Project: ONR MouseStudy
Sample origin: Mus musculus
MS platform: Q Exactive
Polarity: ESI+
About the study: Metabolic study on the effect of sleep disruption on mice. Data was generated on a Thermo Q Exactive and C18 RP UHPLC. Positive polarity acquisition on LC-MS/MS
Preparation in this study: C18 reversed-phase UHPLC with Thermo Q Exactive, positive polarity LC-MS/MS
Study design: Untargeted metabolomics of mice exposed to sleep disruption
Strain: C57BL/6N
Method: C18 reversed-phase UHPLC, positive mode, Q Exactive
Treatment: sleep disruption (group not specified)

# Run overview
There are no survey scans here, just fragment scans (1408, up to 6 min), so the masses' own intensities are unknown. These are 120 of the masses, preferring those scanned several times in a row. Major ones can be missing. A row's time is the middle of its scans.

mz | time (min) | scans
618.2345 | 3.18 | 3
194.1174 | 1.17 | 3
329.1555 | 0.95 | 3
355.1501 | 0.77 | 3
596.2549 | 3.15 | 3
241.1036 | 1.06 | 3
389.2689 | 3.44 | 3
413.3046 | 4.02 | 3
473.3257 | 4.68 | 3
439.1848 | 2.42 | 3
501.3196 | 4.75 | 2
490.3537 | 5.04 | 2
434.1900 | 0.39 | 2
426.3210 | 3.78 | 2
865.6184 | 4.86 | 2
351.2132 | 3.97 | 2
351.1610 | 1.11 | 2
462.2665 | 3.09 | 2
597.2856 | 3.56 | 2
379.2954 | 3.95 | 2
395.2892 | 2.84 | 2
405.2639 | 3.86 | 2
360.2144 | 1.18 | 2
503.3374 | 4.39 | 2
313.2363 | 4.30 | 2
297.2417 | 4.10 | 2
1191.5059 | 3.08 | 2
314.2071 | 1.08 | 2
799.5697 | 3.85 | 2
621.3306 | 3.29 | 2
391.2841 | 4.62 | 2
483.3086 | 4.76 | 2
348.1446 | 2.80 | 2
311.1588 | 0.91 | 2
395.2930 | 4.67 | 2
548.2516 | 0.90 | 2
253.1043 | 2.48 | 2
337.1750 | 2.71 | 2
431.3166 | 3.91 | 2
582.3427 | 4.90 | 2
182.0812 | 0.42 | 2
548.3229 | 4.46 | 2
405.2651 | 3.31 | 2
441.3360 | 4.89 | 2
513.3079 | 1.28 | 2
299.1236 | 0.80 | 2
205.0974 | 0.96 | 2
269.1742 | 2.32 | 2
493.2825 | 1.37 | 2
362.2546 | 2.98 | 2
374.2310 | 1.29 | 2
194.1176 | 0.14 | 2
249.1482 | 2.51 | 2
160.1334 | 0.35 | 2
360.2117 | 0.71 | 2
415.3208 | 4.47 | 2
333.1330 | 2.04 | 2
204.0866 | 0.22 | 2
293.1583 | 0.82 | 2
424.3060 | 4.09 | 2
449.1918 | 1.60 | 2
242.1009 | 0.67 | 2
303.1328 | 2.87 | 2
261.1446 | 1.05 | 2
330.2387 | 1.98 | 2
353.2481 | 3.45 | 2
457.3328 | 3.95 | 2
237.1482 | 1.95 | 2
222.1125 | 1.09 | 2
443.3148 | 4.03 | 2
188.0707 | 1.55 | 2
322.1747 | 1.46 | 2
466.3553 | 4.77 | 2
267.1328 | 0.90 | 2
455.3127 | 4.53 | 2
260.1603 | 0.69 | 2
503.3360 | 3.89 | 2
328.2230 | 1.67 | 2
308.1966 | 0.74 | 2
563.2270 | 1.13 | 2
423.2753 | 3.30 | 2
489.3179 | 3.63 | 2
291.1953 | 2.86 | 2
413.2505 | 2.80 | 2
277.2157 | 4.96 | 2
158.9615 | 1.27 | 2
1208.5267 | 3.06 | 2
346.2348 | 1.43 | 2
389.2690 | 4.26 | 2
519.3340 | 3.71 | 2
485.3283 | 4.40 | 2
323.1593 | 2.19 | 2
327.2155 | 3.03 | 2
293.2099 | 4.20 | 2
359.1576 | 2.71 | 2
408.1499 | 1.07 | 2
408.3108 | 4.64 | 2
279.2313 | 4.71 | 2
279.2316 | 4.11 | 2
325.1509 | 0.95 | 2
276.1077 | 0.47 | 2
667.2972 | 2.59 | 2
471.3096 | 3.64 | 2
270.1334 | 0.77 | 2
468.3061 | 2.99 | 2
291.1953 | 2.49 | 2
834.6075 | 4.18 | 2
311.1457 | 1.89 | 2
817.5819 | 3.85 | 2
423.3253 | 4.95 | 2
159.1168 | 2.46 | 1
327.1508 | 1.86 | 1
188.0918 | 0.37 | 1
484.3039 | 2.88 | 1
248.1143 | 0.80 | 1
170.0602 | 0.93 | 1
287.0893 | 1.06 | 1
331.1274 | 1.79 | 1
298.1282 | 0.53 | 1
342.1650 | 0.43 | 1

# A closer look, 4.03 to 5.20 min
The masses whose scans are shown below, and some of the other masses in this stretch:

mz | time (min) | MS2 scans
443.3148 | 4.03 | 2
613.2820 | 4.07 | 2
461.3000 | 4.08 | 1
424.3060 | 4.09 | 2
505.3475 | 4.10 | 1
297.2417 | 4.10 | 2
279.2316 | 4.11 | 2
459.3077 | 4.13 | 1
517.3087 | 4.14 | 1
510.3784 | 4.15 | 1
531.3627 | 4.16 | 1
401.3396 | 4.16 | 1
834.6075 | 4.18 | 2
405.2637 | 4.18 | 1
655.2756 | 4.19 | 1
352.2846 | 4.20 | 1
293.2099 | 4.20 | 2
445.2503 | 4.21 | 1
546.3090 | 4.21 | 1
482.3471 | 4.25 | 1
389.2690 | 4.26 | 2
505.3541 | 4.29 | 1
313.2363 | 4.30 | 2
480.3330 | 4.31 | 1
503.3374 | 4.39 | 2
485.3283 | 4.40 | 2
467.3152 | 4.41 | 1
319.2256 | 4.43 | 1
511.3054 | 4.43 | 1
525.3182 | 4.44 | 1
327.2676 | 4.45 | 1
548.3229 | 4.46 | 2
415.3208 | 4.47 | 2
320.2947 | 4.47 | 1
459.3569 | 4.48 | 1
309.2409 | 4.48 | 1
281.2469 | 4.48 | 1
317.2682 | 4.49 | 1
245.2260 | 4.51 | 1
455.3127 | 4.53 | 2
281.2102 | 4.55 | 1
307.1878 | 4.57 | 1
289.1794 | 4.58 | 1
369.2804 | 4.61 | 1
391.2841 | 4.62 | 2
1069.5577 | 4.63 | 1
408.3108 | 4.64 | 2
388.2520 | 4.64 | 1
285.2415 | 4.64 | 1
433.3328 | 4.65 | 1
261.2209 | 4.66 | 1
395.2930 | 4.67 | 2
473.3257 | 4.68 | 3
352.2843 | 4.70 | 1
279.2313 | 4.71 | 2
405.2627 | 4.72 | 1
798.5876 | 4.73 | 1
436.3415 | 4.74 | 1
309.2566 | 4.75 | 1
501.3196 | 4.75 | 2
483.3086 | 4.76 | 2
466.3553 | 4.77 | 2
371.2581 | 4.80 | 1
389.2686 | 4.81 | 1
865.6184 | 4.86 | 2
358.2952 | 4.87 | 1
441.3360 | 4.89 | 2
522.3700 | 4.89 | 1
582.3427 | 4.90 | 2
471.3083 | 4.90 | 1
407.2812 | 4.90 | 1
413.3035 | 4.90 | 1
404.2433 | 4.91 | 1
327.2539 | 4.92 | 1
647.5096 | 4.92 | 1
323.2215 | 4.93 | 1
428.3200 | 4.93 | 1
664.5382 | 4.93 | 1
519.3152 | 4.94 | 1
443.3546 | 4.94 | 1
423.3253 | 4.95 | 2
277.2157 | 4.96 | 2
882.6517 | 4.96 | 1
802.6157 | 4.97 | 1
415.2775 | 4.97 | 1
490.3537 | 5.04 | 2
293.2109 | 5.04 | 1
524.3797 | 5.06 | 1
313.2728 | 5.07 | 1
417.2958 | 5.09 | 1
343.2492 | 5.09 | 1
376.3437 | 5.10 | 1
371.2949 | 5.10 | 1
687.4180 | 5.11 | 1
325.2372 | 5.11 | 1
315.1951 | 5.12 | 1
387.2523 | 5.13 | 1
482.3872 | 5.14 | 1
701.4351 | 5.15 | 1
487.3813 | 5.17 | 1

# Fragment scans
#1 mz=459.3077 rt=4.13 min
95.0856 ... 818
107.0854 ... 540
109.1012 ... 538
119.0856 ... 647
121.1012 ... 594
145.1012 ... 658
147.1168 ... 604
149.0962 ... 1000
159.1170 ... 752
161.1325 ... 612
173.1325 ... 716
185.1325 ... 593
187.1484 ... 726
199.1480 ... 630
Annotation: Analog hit: ilexgeninA | CC1CCC2(C(=O)O)CCC3(C)C(=CCC4C5(C)CCC(O)C(C)(C(=O)O)C5CCC43C)C2C1(C)O | [M+H]+ | delta -44.0262 | -C2H4O. Ion C28H43O5+, neutral C28H42O5. The formula is firmer than the structure.
Assigned peaks:
  95.0856 C7H11+
  107.0854 C8H11+
  109.1012 C8H13+
  119.0856 C9H11+
  159.1170 C12H15+
  161.1325 C12H17+
  173.1325 C13H17+
  185.1325 C14H17+
  187.1484 C14H19+
  199.1480 C15H19+

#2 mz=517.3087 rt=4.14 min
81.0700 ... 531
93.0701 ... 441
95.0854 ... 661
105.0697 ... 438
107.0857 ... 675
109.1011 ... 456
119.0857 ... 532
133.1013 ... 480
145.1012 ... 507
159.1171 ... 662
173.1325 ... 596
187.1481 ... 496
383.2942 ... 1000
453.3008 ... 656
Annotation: Fragments with one fitting formula: 173.1325 C13H17+, 159.1171 C12H15+, 119.0857 C9H11+, 109.1011 C8H13+, 107.0857 C8H11+, 105.0697 C8H9+, 95.0854 C7H11+, 93.0701 C7H9+, 81.0700 C6H9+. Candidate ion formulas, none certain: C29H45N2O4S+, score 0.28. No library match.

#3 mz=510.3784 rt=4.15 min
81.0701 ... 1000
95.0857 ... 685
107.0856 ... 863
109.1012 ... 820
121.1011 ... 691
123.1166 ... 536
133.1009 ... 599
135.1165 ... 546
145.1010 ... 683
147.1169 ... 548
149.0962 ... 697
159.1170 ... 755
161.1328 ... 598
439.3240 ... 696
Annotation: Likely formula C29H48O6 ([M+NH4]+, ion C29H52NO6+). (p = 0.89).
Assigned peaks:
  81.0701 C6H9+
  95.0857 C7H11+
  107.0856 C8H11+
  109.1012 C8H13+
  123.1166 C9H15+
  135.1165 C10H15+
  149.0962 C10H13O+
  159.1170 C12H15+
  161.1328 C12H17+

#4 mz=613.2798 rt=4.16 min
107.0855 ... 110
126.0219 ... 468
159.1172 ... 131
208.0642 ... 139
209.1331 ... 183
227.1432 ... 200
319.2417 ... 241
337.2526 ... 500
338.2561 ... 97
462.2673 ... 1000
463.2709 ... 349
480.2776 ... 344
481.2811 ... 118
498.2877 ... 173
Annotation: [M+NH4]+ of C26H45NO10S2; a weak lead is 3-Sulfocholyltaurine, CC(CCC(=O)NCCS(=O)(=O)O)C1CCC2C3C(O)CC4CC(OS(=O)(=O)O)CCC4(C)C3CC(O)C12C or something close to it. (p = 0.52). Class: Steroids and steroid derivatives.
Assigned peaks:
  107.0855 C8H11+
  126.0219 C2H8NO3S+
  159.1172 C12H15+
  208.0642 C7H14NO4S+
  227.1432 C16H19O+
  462.2673 C22H40NO9+
  480.2776 C22H42NO10+
Ranked candidates for C26H45NO10S2 [M+NH4]+:
  3-Sulfocholyltaurine, CC(CCC(=O)NCCS(=O)(=O)O)C1CCC2C3C(O)CC4CC(OS(=O)(=O)O)CCC4(C)C3CC(O)C12C (28%)
  CC(CCC(=O)NCCS(=O)(=O)O)C1CCC2C3C(OS(=O)(=O)O)CC4CC(O)CCC4(C)C3CC(O)C12C (14%)
  CC(CCC(=O)NCCS(=O)(=O)O)C1CCC2C3C(O)CC4CC(O)CCC4(C)C3CC(OS(=O)(=O)O)C12C (in silico) (3%)
  something else (55%)

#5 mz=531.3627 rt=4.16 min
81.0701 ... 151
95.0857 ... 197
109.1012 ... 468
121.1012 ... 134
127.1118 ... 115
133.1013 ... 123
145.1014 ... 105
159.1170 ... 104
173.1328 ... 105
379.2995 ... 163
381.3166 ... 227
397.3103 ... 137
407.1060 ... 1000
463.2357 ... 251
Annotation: Best ion formula, uncertain: C30H52NaO6+. A better scan would help confirm this. (p = 0.66).
Assigned peaks:
  81.0701 C6H9+
  95.0857 C7H11+
  109.1012 C8H13+
  127.1118 C8H15O+
  159.1170 C12H15+
  173.1328 C13H17+
  381.3166 C27H41O+
  397.3103 C27H41O2+

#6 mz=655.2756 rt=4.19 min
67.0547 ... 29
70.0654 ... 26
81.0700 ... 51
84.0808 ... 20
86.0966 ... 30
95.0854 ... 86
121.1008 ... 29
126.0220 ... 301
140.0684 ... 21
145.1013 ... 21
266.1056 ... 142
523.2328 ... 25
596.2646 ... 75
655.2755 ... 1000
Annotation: Fragments with one fitting formula: 95.0854 C7H11+, 86.0966 C5H12N+, 84.0808 C5H10N+, 81.0700 C6H9+, 70.0654 C4H8N+, 67.0547 C5H7+. No confident formula. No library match.

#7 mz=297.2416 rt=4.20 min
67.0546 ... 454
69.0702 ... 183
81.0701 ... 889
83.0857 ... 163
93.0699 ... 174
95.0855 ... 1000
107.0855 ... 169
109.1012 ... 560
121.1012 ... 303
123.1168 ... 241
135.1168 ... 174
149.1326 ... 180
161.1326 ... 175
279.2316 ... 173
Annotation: Tentatively the lipid FA 18:1;O2 (C18H34O4, [M+H-H2O]+). (p = 0.55).
Assigned peaks:
  67.0546 C5H7+
  69.0702 C5H9+
  81.0701 C6H9+
  83.0857 C6H11+
  93.0699 C7H9+
  95.0855 C7H11+
  107.0855 C8H11+
  109.1012 C8H13+
  123.1168 C9H15+
  135.1168 C10H15+
  149.1326 C11H17+
  161.1326 C12H17+
  279.2316 C18H31O2+ loss of H2O

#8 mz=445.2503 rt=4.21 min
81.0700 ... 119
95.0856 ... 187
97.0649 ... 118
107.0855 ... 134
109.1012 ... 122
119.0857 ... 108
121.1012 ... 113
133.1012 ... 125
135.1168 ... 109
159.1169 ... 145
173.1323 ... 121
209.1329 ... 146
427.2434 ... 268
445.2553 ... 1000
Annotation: Fragments with one fitting formula: 173.1323 C13H17+, 159.1169 C12H15+, 135.1168 C10H15+, 119.0857 C9H11+, 109.1012 C8H13+, 107.0855 C8H11+, 95.0856 C7H11+, 81.0700 C6H9+. Candidate ion formulas, none certain: C25H37N2O3S+, score 0.10. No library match.

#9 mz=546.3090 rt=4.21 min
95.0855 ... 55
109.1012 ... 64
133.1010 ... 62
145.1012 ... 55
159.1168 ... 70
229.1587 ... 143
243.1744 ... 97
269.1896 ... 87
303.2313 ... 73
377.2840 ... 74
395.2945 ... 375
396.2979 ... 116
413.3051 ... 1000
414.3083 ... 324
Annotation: Best ion formula, uncertain: C27H48NO8S+.

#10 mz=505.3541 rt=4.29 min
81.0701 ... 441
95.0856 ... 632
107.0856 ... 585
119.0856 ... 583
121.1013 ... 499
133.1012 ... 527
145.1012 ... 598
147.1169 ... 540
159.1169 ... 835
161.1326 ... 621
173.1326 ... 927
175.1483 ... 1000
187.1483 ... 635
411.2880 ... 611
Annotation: Likely formula C30H48O6 ([M+H]+, ion C30H49O6+). (p = 0.98). Class: Prenol lipids.
Assigned peaks:
  81.0701 C6H9+
  95.0856 C7H11+
  107.0856 C8H11+
  119.0856 C9H11+
  159.1169 C12H15+
  161.1326 C12H17+
  173.1326 C13H17+
  175.1483 C13H19+
  187.1483 C14H19+
  411.2880 C27H39O3+
Ranked candidates for C30H48O6 [M+H]+:
  Myrianthic acid, CC1CCC2(C(=O)O)CCC3(C)C(=CCC4C5(C)CC(O)C(O)C(C)(CO)C5CCC43C)C2C1(C)O (12%)
  1,2,3,19-Tetrahydroxyurs-12-en-28-oic acid, CC1CCC2(C(=O)O)CCC3(C)C(=CCC4C5(C)C(O)C(O)C(O)C(C)(C)C5CCC43C)C2C1(C)O (3%)
  something else (85%)

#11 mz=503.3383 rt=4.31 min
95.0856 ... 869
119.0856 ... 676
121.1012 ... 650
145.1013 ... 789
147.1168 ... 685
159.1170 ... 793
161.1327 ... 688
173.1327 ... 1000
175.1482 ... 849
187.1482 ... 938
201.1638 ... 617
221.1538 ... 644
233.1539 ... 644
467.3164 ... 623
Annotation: C30H46O6, [M+H]+: ilexgeninA or an isomer (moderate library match). CC1CCC2(C(=O)O)CCC3(C)C(=CCC4C5(C)CCC(O)C(C)(C(=O)O)C5CCC43C)C2C1(C)O.
Assigned peaks:
  95.0856 C7H11+
  119.0856 C9H11+
  159.1170 C12H15+
  161.1327 C12H17+
  173.1327 C13H17+
  175.1482 C13H19+
  187.1482 C14H19+
  201.1638 C15H21+
  221.1538 C14H21O2+
  467.3164 C30H43O4+ loss of 2 H2O

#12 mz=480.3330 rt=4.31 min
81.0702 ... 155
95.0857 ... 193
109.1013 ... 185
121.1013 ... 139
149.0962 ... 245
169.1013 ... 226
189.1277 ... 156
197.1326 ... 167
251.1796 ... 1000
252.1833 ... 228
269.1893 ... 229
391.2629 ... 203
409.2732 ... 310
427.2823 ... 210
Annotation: Likely formula C27H42O6 ([M+NH4]+, ion C27H46NO6+). (p = 0.99).
Assigned peaks:
  81.0702 C6H9+
  95.0857 C7H11+
  109.1013 C8H13+
  149.0962 C10H13O+
  169.1013 C13H13+
  189.1277 C13H17O+
  197.1326 C15H17+
  251.1796 C19H23+
  391.2629 C27H35O2+
  409.2732 C27H37O3+
  427.2823 C27H39O4+ loss of 2 H2O + NH3

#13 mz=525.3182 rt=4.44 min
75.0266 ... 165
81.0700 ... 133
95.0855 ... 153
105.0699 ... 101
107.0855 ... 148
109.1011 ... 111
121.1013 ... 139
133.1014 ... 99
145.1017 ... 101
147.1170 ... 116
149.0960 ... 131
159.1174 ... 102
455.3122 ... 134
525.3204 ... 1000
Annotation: Appears at about the same time as scan 11, and together they fit one molecule, C30H46O6, as [M+H]+ there and [M+Na]+ here. The ion is then C30H46NaO6+.
Assigned peaks:
  81.0700 C6H9+
  95.0855 C7H11+
  105.0699 C8H9+
  107.0855 C8H11+
  109.1011 C8H13+
  149.0960 C10H13O+
  159.1174 C12H15+
  455.3122 C27H44NaO4+ loss of C3H2O2
  525.3204 C30H46NaO6+ precursor

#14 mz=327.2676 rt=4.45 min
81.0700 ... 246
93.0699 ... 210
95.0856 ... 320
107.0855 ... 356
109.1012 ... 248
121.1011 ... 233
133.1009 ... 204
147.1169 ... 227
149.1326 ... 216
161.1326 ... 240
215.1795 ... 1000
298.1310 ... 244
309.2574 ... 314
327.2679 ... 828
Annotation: Composition C23H35O+; not identified further. (p = 1.00). Class: Steroids and steroid derivatives.
Assigned peaks:
  81.0700 C6H9+
  93.0699 C7H9+
  95.0856 C7H11+
  107.0855 C8H11+
  109.1012 C8H13+
  149.1326 C11H17+
  161.1326 C12H17+
  215.1795 C16H23+
  309.2574 C23H33+ loss of H2O
  327.2679 C23H35O+ precursor

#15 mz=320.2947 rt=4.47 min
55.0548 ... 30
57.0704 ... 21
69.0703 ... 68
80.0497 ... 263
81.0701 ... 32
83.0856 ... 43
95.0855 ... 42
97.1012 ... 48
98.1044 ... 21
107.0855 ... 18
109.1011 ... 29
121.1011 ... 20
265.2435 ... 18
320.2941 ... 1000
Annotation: Composition C21H38NO+; not identified further. (p = 0.99).
Assigned peaks:
  55.0548 C4H7+
  57.0704 C4H9+
  69.0703 C5H9+
  80.0497 C5H6N+
  81.0701 C6H9+
  83.0856 C6H11+
  95.0855 C7H11+
  97.1012 C7H13+
  107.0855 C8H11+
  109.1011 C8H13+
  320.2941 C21H38NO+ precursor

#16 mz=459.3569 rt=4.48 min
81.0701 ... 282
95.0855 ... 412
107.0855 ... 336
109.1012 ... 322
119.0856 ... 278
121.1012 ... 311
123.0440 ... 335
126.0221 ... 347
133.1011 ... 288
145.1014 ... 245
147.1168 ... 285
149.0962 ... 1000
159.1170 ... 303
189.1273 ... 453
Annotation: Best formula C28H46N2O3 as [M+H]+; not identified further.
Assigned peaks:
  81.0701 C6H9+
  95.0855 C7H11+
  107.0855 C8H11+
  109.1012 C8H13+
  119.0856 C9H11+
  123.0440 C7H7O2+
  149.0962 C10H13O+
  159.1170 C12H15+
  189.1273 C13H17O+

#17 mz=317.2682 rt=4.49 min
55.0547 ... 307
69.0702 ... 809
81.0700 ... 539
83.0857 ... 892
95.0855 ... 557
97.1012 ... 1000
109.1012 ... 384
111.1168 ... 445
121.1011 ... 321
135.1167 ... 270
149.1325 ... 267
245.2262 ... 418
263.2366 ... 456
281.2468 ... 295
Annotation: Likely formula C18H36O4 ([M+H]+, ion C18H37O4+). (p = 0.98). Class: Fatty Acyls.
Assigned peaks:
  55.0547 C4H7+
  69.0702 C5H9+
  81.0700 C6H9+
  83.0857 C6H11+
  95.0855 C7H11+
  97.1012 C7H13+
  109.1012 C8H13+
  111.1168 C8H15+
  135.1167 C10H15+
  149.1325 C11H17+
  245.2262 C18H29+
  263.2366 C18H31O+ loss of 3 H2O
  281.2468 C18H33O2+ loss of 2 H2O

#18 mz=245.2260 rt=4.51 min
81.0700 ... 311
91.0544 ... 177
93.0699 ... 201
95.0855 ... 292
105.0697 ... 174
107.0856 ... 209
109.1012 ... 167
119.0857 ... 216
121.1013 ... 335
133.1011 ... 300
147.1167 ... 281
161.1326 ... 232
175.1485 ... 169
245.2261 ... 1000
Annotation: Composition C18H29+; not identified further. (p = 1.00).
Assigned peaks:
  81.0700 C6H9+
  91.0544 C7H7+
  93.0699 C7H9+
  95.0855 C7H11+
  105.0697 C8H9+
  107.0856 C8H11+
  109.1012 C8H13+
  119.0857 C9H11+
  161.1326 C12H17+ loss of C6H12
  175.1485 C13H19+ loss of C5H10
  245.2261 C18H29+ precursor

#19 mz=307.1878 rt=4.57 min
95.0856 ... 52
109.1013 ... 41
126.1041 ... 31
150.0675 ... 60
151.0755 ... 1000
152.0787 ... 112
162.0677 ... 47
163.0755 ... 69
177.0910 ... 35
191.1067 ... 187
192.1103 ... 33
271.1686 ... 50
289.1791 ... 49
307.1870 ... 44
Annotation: Likely formula C18H26O4 ([M+H]+, ion C18H27O4+). (p = 0.96).
Assigned peaks:
  95.0856 C7H11+
  109.1013 C8H13+
  151.0755 C9H11O2+
  163.0755 C10H11O2+
  191.1067 C12H15O2+
  271.1686 C18H23O2+ loss of 2 H2O
  289.1791 C18H25O3+ loss of H2O
  307.1870 C18H27O4+ precursor
Ranked candidates for C18H26O4 [M+H]+:
  5'-Carboxy-gamma-chromanol, Cc1c(O)cc2c(c1C)OC(C)(CCCC(C)C(=O)O)CC2 (48%)
  something else (52%)

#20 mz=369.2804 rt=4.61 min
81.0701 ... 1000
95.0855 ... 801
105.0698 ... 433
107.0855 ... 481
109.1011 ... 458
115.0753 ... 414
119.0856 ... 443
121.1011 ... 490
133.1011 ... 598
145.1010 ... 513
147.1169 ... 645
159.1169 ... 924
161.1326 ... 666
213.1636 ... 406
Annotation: Composition C25H37O2+; not identified further. (p = 1.00). Class: Steroids and steroid derivatives.
Assigned peaks:
  81.0701 C6H9+
  95.0855 C7H11+
  105.0698 C8H9+
  107.0855 C8H11+
  109.1011 C8H13+
  115.0753 C6H11O2+
  119.0856 C9H11+
  159.1169 C12H15+
  161.1326 C12H17+
  213.1636 C16H21+

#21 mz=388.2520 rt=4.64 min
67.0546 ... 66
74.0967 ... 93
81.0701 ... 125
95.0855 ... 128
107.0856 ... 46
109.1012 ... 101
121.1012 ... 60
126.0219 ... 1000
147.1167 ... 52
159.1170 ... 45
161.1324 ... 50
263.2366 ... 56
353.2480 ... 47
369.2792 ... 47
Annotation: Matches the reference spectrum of FA 18:2 amide of taurine: C20H37NO4S, ion [M+H]+. Double-bond position and branching are not determined. Class: N-acyl amide.
Assigned peaks:
  81.0701 C6H9+
  95.0855 C7H11+
  107.0856 C8H11+
  109.1012 C8H13+
  126.0219 C2H8NO3S+
  161.1324 C12H17+
  263.2366 C18H31O+

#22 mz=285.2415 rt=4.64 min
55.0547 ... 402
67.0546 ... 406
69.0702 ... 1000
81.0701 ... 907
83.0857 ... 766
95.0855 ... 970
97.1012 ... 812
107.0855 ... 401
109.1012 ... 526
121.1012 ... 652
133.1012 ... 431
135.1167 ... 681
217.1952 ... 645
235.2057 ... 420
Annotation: Composition C17H33O3+; not identified further. (p = 1.00). Class: Fatty Acyls.
Assigned peaks:
  55.0547 C4H7+
  67.0546 C5H7+
  69.0702 C5H9+
  81.0701 C6H9+
  83.0857 C6H11+
  95.0855 C7H11+
  97.1012 C7H13+
  107.0855 C8H11+
  109.1012 C8H13+
  135.1167 C10H15+
  217.1952 C16H25+
  235.2057 C16H27O+

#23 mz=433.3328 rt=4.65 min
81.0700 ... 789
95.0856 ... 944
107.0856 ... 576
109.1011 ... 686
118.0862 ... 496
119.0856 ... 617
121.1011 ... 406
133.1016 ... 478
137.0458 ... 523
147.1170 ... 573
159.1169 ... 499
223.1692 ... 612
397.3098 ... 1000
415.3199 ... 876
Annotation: Composition C27H45O4+; not identified further. (p = 1.00). Class: Steroids and steroid derivatives.
Assigned peaks:
  81.0700 C6H9+
  95.0856 C7H11+
  107.0856 C8H11+
  109.1011 C8H13+
  119.0856 C9H11+
  159.1169 C12H15+
  223.1692 C14H23O2+
  397.3098 C27H41O2+ loss of 2 H2O
  415.3199 C27H43O3+ loss of H2O

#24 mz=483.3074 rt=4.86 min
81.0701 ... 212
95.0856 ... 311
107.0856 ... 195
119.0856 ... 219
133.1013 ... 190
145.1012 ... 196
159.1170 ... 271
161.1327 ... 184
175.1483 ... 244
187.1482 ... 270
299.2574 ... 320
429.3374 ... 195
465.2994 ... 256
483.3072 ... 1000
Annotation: Best ion formula, uncertain: C30H43O5+. Another ion of the same compound would help confirm this. (p = 0.62).
Assigned peaks:
  81.0701 C6H9+
  95.0856 C7H11+
  107.0856 C8H11+
  119.0856 C9H11+
  159.1170 C12H15+
  161.1327 C12H17+
  175.1483 C13H19+
  187.1482 C14H19+
  299.2574 C18H35O3+
  465.2994 C30H41O4+ loss of H2O
  483.3072 C30H43O5+ precursor

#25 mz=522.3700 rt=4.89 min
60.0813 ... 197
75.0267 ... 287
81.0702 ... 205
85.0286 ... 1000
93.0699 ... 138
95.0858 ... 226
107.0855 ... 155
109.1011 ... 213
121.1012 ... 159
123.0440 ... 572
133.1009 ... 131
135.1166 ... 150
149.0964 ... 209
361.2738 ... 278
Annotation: Fragments with one fitting formula: 149.0964 C10H13O+, 135.1166 C10H15+, 109.1011 C8H13+, 107.0855 C8H11+, 95.0858 C7H11+, 93.0699 C7H9+, 85.0286 C4H5O2+, 81.0702 C6H9+, 60.0813 C3H10N+. Possible markers: 85.0286 (the acylcarnitine marker). Candidate ion formulas, none certain: C30H53NO4P+, score 0.21. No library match.

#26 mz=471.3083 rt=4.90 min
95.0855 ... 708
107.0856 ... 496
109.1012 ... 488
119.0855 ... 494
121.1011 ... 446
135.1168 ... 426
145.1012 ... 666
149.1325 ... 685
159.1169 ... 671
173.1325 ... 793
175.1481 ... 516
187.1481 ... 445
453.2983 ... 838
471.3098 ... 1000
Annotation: Likely formula C27H44O5 ([M+Na]+, ion C27H44NaO5+). Another ion of the same compound would help confirm this. (p = 0.87).
Assigned peaks:
  95.0855 C7H11+
  107.0856 C8H11+
  109.1012 C8H13+
  119.0855 C9H11+
  135.1168 C10H15+
  149.1325 C11H17+
  159.1169 C12H15+
  173.1325 C13H17+
  175.1481 C13H19+
  187.1481 C14H19+
  453.2983 C27H42NaO4+ loss of H2O
  471.3098 C27H44NaO5+ precursor

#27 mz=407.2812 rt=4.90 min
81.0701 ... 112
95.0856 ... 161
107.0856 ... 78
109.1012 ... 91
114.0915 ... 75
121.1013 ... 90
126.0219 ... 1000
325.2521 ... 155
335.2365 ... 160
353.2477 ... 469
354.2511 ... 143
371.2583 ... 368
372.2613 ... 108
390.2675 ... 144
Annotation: Likely formula C24H38O5 ([M+H]+, ion C24H39O5+). (p = 0.93). Class: Steroids and steroid derivatives.
Assigned peaks:
  81.0701 C6H9+
  95.0856 C7H11+
  107.0856 C8H11+
  109.1012 C8H13+
  325.2521 C23H33O+
  335.2365 C24H31O+
  353.2477 C24H33O2+ loss of 3 H2O
  371.2583 C24H35O3+ loss of 2 H2O

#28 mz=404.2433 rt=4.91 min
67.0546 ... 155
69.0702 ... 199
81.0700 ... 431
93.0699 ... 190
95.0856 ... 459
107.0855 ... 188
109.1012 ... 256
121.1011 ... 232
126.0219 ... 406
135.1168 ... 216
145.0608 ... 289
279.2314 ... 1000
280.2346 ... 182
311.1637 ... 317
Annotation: Tentatively the lipid FA 18:2;O amide of taurine (C20H37NO5S, [M+H]+). (p = 0.64).
Assigned peaks:
  67.0546 C5H7+
  69.0702 C5H9+
  81.0700 C6H9+
  93.0699 C7H9+
  95.0856 C7H11+
  107.0855 C8H11+
  109.1012 C8H13+
  126.0219 C2H8NO3S+
  135.1168 C10H15+
  279.2314 C18H31O2+

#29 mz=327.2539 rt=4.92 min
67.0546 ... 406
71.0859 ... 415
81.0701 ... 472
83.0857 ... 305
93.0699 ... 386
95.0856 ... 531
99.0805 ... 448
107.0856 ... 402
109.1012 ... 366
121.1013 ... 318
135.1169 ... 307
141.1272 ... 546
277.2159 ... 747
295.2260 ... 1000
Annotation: Likely formula C19H34O4 ([M+H]+, ion C19H35O4+). (p = 0.97). Class: Fatty Acyls.
Assigned peaks:
  67.0546 C5H7+
  71.0859 C5H11+
  81.0701 C6H9+
  83.0857 C6H11+
  93.0699 C7H9+
  95.0856 C7H11+
  99.0805 C6H11O+
  107.0856 C8H11+
  109.1012 C8H13+
  135.1169 C10H15+
  141.1272 C9H17O+
  277.2159 C18H29O2+
  295.2260 C18H31O3+ loss of CH4O
Ranked candidates for C19H34O4 [M+H]+:
  CCCCCC(=O)CCCC(=O)CCCCCCCC(=O)OC (in silico) (12%)
  something else (88%)

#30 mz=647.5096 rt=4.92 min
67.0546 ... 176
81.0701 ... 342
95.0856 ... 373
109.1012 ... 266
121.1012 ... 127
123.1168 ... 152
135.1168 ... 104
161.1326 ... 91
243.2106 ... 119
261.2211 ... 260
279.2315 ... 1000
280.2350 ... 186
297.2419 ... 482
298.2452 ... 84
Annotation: Composition C36H71O9+; not identified further. Another ion of the same compound would help confirm this. (p = 0.97).
Assigned peaks:
  67.0546 C5H7+
  81.0701 C6H9+
  95.0856 C7H11+
  109.1012 C8H13+
  123.1168 C9H15+
  135.1168 C10H15+
  161.1326 C12H17+
  243.2106 C18H27+
  261.2211 C18H29O+
  279.2315 C18H31O2+
  297.2419 C18H33O3+

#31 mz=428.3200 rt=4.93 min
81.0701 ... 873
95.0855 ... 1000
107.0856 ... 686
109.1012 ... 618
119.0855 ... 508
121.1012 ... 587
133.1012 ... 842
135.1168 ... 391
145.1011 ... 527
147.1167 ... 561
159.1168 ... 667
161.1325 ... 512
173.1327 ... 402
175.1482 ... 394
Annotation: Best ion formula, uncertain: C20H46NO8+. This spectrum alone may not be enough to confirm it. (p = 0.61).
Assigned peaks:
  81.0701 C6H9+
  95.0855 C7H11+
  107.0856 C8H11+
  109.1012 C8H13+
  119.0855 C9H11+
  135.1168 C10H15+
  159.1168 C12H15+
  161.1325 C12H17+
  173.1327 C13H17+
  175.1482 C13H19+

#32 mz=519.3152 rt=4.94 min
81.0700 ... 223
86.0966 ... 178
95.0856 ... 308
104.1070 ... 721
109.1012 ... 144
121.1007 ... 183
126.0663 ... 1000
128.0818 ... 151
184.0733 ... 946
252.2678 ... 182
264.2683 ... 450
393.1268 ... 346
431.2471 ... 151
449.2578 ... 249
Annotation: Fragments with one fitting formula: 109.1012 C8H13+, 104.1070 C5H14NO+, 95.0856 C7H11+, 86.0966 C5H12N+, 81.0700 C6H9+. Possible markers: 104.1070 (choline). No confident formula. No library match.

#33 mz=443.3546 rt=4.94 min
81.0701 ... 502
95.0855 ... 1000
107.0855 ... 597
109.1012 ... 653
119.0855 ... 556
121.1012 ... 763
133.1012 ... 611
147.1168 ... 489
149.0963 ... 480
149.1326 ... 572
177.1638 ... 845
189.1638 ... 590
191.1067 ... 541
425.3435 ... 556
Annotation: Likely formula C29H46O3 ([M+H]+, ion C29H47O3+). (p = 0.87).
Assigned peaks:
  81.0701 C6H9+
  95.0855 C7H11+
  107.0855 C8H11+
  109.1012 C8H13+
  119.0855 C9H11+
  149.0963 C10H13O+
  149.1326 C11H17+
  177.1638 C13H21+
  189.1638 C14H21+
  191.1067 C12H15O2+
  425.3435 C29H45O2+ loss of H2O

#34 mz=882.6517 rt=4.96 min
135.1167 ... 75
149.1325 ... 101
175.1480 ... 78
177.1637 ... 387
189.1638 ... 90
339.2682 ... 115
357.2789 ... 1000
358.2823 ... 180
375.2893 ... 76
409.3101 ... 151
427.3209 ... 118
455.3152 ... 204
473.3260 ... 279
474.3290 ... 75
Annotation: Best ion formula, uncertain: C53H88NO9+. (p = 0.54).
Assigned peaks:
  135.1167 C10H15+
  149.1325 C11H17+
  175.1480 C13H19+
  177.1637 C13H21+
  189.1638 C14H21+
  339.2682 C24H35O+
  357.2789 C24H37O2+
  375.2893 C24H39O3+
  409.3101 C28H41O2+
  427.3209 C28H43O3+
  455.3152 C29H43O4+
  473.3260 C29H45O5+

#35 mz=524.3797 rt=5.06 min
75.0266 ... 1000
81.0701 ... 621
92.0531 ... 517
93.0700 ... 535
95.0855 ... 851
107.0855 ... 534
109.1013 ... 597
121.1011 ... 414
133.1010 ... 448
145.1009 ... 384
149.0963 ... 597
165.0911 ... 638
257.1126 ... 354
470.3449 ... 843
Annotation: Likely formula C30H53NO4S ([M+H]+, ion C30H54NO4S+). (p = 0.94). Class: Steroids and steroid derivatives.
Assigned peaks:
  75.0266 C3H7S+
  81.0701 C6H9+
  92.0531 C3H10NS+
  93.0700 C7H9+
  95.0855 C7H11+
  107.0855 C8H11+
  109.1013 C8H13+
  149.0963 C10H13O+
  165.0911 C10H13O2+
  470.3449 C30H48NOS+ loss of 3 H2O
Ranked candidates for C30H53NO4S [M+H]+:
  CSCCNC(=O)C(C)CCCC(C)C1CCC2C3C(O)CC4CC(O)CCC4(C)C3CC(O)C12C (in silico) (22%)
  something else (78%)

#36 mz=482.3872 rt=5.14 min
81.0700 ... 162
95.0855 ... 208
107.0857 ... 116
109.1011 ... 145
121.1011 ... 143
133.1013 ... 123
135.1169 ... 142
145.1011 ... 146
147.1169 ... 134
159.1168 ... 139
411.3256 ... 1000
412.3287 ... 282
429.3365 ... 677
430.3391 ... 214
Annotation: Likely formula C28H48O5 ([M+NH4]+, ion C28H52NO5+). (p = 0.98). Class: Steroids and steroid derivatives.
Assigned peaks:
  81.0700 C6H9+
  95.0855 C7H11+
  107.0857 C8H11+
  109.1011 C8H13+
  135.1169 C10H15+
  159.1168 C12H15+
  411.3256 C28H43O2+
  429.3365 C28H45O3+ loss of 2 H2O + NH3
Ranked candidates for C28H48O5 [M+NH4]+:
  CC(CCC(C)C1CCC2C3C(O)CC4CC(O)CCC4(C)C3CC(O)C12C)C(C)C(=O)O (5%)
  CCC1C(O)C2C3CCC(C(C)CC(C)C(=O)O)C3(C)C(O)CC2C2(C)CCC(O)CC12C (4%)
  CCC1C2CC(O)CCC2(C)C2CC(O)C3(C)C(C(C)CC(C)C(=O)O)CCC3C2C1(C)O (3%)
  something else (88%)

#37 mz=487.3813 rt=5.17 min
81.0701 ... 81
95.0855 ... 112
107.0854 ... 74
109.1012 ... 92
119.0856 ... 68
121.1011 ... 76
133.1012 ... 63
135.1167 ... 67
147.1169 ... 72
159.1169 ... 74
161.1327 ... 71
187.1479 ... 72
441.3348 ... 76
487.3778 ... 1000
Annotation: Composition C31H51O4+; not identified further. (p = 1.00).
Assigned peaks:
  81.0701 C6H9+
  95.0855 C7H11+
  107.0854 C8H11+
  109.1012 C8H13+
  119.0856 C9H11+
  135.1167 C10H15+
  159.1169 C12H15+
  161.1327 C12H17+
  187.1479 C14H19+
  441.3348 C29H45O3+ loss of C2H6O
  487.3778 C31H51O4+ precursor

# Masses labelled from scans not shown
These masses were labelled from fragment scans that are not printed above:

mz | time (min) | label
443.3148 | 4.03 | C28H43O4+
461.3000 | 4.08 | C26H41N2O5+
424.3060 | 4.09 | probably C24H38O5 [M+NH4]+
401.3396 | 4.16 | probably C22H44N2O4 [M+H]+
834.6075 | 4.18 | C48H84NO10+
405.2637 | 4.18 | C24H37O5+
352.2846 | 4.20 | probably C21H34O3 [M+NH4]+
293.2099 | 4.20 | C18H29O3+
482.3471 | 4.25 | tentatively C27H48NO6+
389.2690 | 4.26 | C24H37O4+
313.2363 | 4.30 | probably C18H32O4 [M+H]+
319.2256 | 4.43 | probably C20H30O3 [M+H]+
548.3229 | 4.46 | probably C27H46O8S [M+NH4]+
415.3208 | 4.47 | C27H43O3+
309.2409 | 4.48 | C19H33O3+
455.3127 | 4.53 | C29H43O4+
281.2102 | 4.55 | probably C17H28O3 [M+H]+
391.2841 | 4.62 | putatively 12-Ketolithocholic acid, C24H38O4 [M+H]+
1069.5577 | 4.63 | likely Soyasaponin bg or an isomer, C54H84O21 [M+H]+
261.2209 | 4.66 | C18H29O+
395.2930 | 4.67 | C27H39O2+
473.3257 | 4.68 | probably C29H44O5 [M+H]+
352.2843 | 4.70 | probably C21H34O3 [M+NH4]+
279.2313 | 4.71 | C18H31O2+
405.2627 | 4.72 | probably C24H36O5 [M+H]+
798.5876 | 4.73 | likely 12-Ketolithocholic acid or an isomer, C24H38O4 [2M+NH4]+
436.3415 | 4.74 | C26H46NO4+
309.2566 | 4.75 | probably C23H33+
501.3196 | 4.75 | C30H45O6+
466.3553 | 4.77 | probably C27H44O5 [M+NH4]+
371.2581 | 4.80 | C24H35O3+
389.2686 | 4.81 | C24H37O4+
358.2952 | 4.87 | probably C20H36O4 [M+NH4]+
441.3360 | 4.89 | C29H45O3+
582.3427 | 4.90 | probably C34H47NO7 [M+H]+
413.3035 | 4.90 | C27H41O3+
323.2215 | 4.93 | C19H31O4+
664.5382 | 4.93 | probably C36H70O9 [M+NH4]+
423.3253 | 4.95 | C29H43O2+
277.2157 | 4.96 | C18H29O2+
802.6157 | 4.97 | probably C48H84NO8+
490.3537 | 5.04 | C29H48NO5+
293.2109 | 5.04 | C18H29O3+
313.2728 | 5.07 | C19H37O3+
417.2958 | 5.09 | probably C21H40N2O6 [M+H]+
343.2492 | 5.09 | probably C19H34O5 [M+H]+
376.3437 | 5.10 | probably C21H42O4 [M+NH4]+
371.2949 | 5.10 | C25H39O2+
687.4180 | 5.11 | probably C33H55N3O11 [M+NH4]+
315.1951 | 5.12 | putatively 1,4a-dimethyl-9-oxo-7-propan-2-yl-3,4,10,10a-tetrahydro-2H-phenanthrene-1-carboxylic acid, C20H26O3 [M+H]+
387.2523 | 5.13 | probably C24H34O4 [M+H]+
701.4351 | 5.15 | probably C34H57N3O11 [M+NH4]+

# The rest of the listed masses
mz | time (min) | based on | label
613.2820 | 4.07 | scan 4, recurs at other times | tentatively 3-Sulfocholyltaurine or an isomer, C26H45NO10S2 [M+NH4]+ (perhaps background, or a peak's tail)
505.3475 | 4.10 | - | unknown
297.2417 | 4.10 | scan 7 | tentatively FA 18:1;O2, C18H34O4 [M+H-H2O]+
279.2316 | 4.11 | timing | probably [M+H-2H2O]+ of the molecule that gives 297.2417 (tentatively FA 18:1;O2)
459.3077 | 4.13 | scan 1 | probably C28H42O5 [M+H]+
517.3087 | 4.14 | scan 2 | unknown
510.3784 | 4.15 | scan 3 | probably C29H48O6 [M+NH4]+
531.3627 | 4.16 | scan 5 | tentatively C30H52NaO6+
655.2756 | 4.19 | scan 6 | unknown
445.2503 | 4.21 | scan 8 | unknown
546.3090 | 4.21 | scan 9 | tentatively C27H48NO8S+
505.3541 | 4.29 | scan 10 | probably C30H48O6 [M+H]+
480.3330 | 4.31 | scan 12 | probably C27H42O6 [M+NH4]+
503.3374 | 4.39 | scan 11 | tentatively ilexgeninA or an isomer, C30H46O6 [M+H]+
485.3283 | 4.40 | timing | probably [M+H-H2O]+ of the molecule that gives 503.3374 (tentatively ilexgeninA or an isomer)
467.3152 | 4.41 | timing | probably [M+H-2H2O]+ of the molecule that gives 503.3374 (tentatively ilexgeninA or an isomer)
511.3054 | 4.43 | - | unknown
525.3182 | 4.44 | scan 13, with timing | probably [M+Na]+ of the molecule that gives 503.3374 (tentatively ilexgeninA or an isomer)
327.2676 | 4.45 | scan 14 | C23H35O+
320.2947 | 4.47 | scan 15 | C21H38NO+
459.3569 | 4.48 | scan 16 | probably C28H46N2O3 [M+H]+
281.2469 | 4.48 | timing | probably [M+H-2H2O]+ of the molecule that gives 317.2682 (C18H36O4)
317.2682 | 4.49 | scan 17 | probably C18H36O4 [M+H]+
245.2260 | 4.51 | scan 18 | C18H29+
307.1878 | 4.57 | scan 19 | probably C18H26O4 [M+H]+
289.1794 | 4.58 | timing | probably [M+H-H2O]+ of the molecule that gives 307.1878 (C18H26O4)
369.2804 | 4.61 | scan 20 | C25H37O2+
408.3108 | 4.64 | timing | probably [M+NH4]+ of the molecule that gives 391.2841 (putatively 12-Ketolithocholic acid)
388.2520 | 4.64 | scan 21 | putatively FA 18:2 amide of taurine, C20H37NO4S [M+H]+
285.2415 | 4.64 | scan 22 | C17H33O3+
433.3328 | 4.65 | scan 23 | C27H45O4+
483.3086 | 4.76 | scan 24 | tentatively C30H43O5+
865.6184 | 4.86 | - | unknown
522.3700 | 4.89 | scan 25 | unknown
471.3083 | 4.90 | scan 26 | probably C27H44O5 [M+Na]+
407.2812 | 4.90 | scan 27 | probably C24H38O5 [M+H]+
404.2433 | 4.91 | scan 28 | tentatively FA 18:2;O amide of taurine, C20H37NO5S [M+H]+
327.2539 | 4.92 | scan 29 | probably C19H34O4 [M+H]+
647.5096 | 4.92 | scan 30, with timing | probably [M+H]+ of the molecule that gives 664.5382 (C36H70O9)
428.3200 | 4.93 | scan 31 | tentatively C20H46NO8+
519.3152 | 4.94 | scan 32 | unknown
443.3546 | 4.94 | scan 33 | probably C29H46O3 [M+H]+
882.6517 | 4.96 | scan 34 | tentatively C53H88NO9+
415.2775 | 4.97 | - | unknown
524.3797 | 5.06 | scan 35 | probably C30H53NO4S [M+H]+
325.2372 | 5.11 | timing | probably [M+H-H2O]+ of the molecule that gives 343.2492 (C19H34O5)
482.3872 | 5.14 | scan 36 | probably C28H48O5 [M+NH4]+
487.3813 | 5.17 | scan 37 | C31H51O4+

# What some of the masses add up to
- At 4.10 min, 2 masses probably come from one molecule, tentatively FA 18:1;O2 (C18H34O4): 297.2417 [M+H-H2O]+ and 279.2316 [M+H-2H2O]+.
- At 4.39 min, 4 masses probably come from one molecule, tentatively ilexgeninA or an isomer (C30H46O6): 503.3374 [M+H]+, 525.3182 [M+Na]+, 485.3283 [M+H-H2O]+ and 467.3152 [M+H-2H2O]+.
- At 4.49 min, 2 masses probably come from one molecule, C18H36O4: 317.2682 [M+H]+ and 281.2469 [M+H-2H2O]+.
- At 4.57 min, 2 masses probably come from one molecule, C18H26O4: 307.1878 [M+H]+ and 289.1794 [M+H-H2O]+.
- At 4.62 min, 2 masses probably come from one molecule, putatively 12-Ketolithocholic acid (C24H38O4): 391.2841 [M+H]+ and 408.3108 [M+NH4]+.
- At 4.93 min, 2 masses probably come from one molecule, C36H70O9: 664.5382 [M+NH4]+ and 647.5096 [M+H]+.
- At 5.09 min, 2 masses probably come from one molecule, C19H34O5: 343.2492 [M+H]+ and 325.2372 [M+H-H2O]+.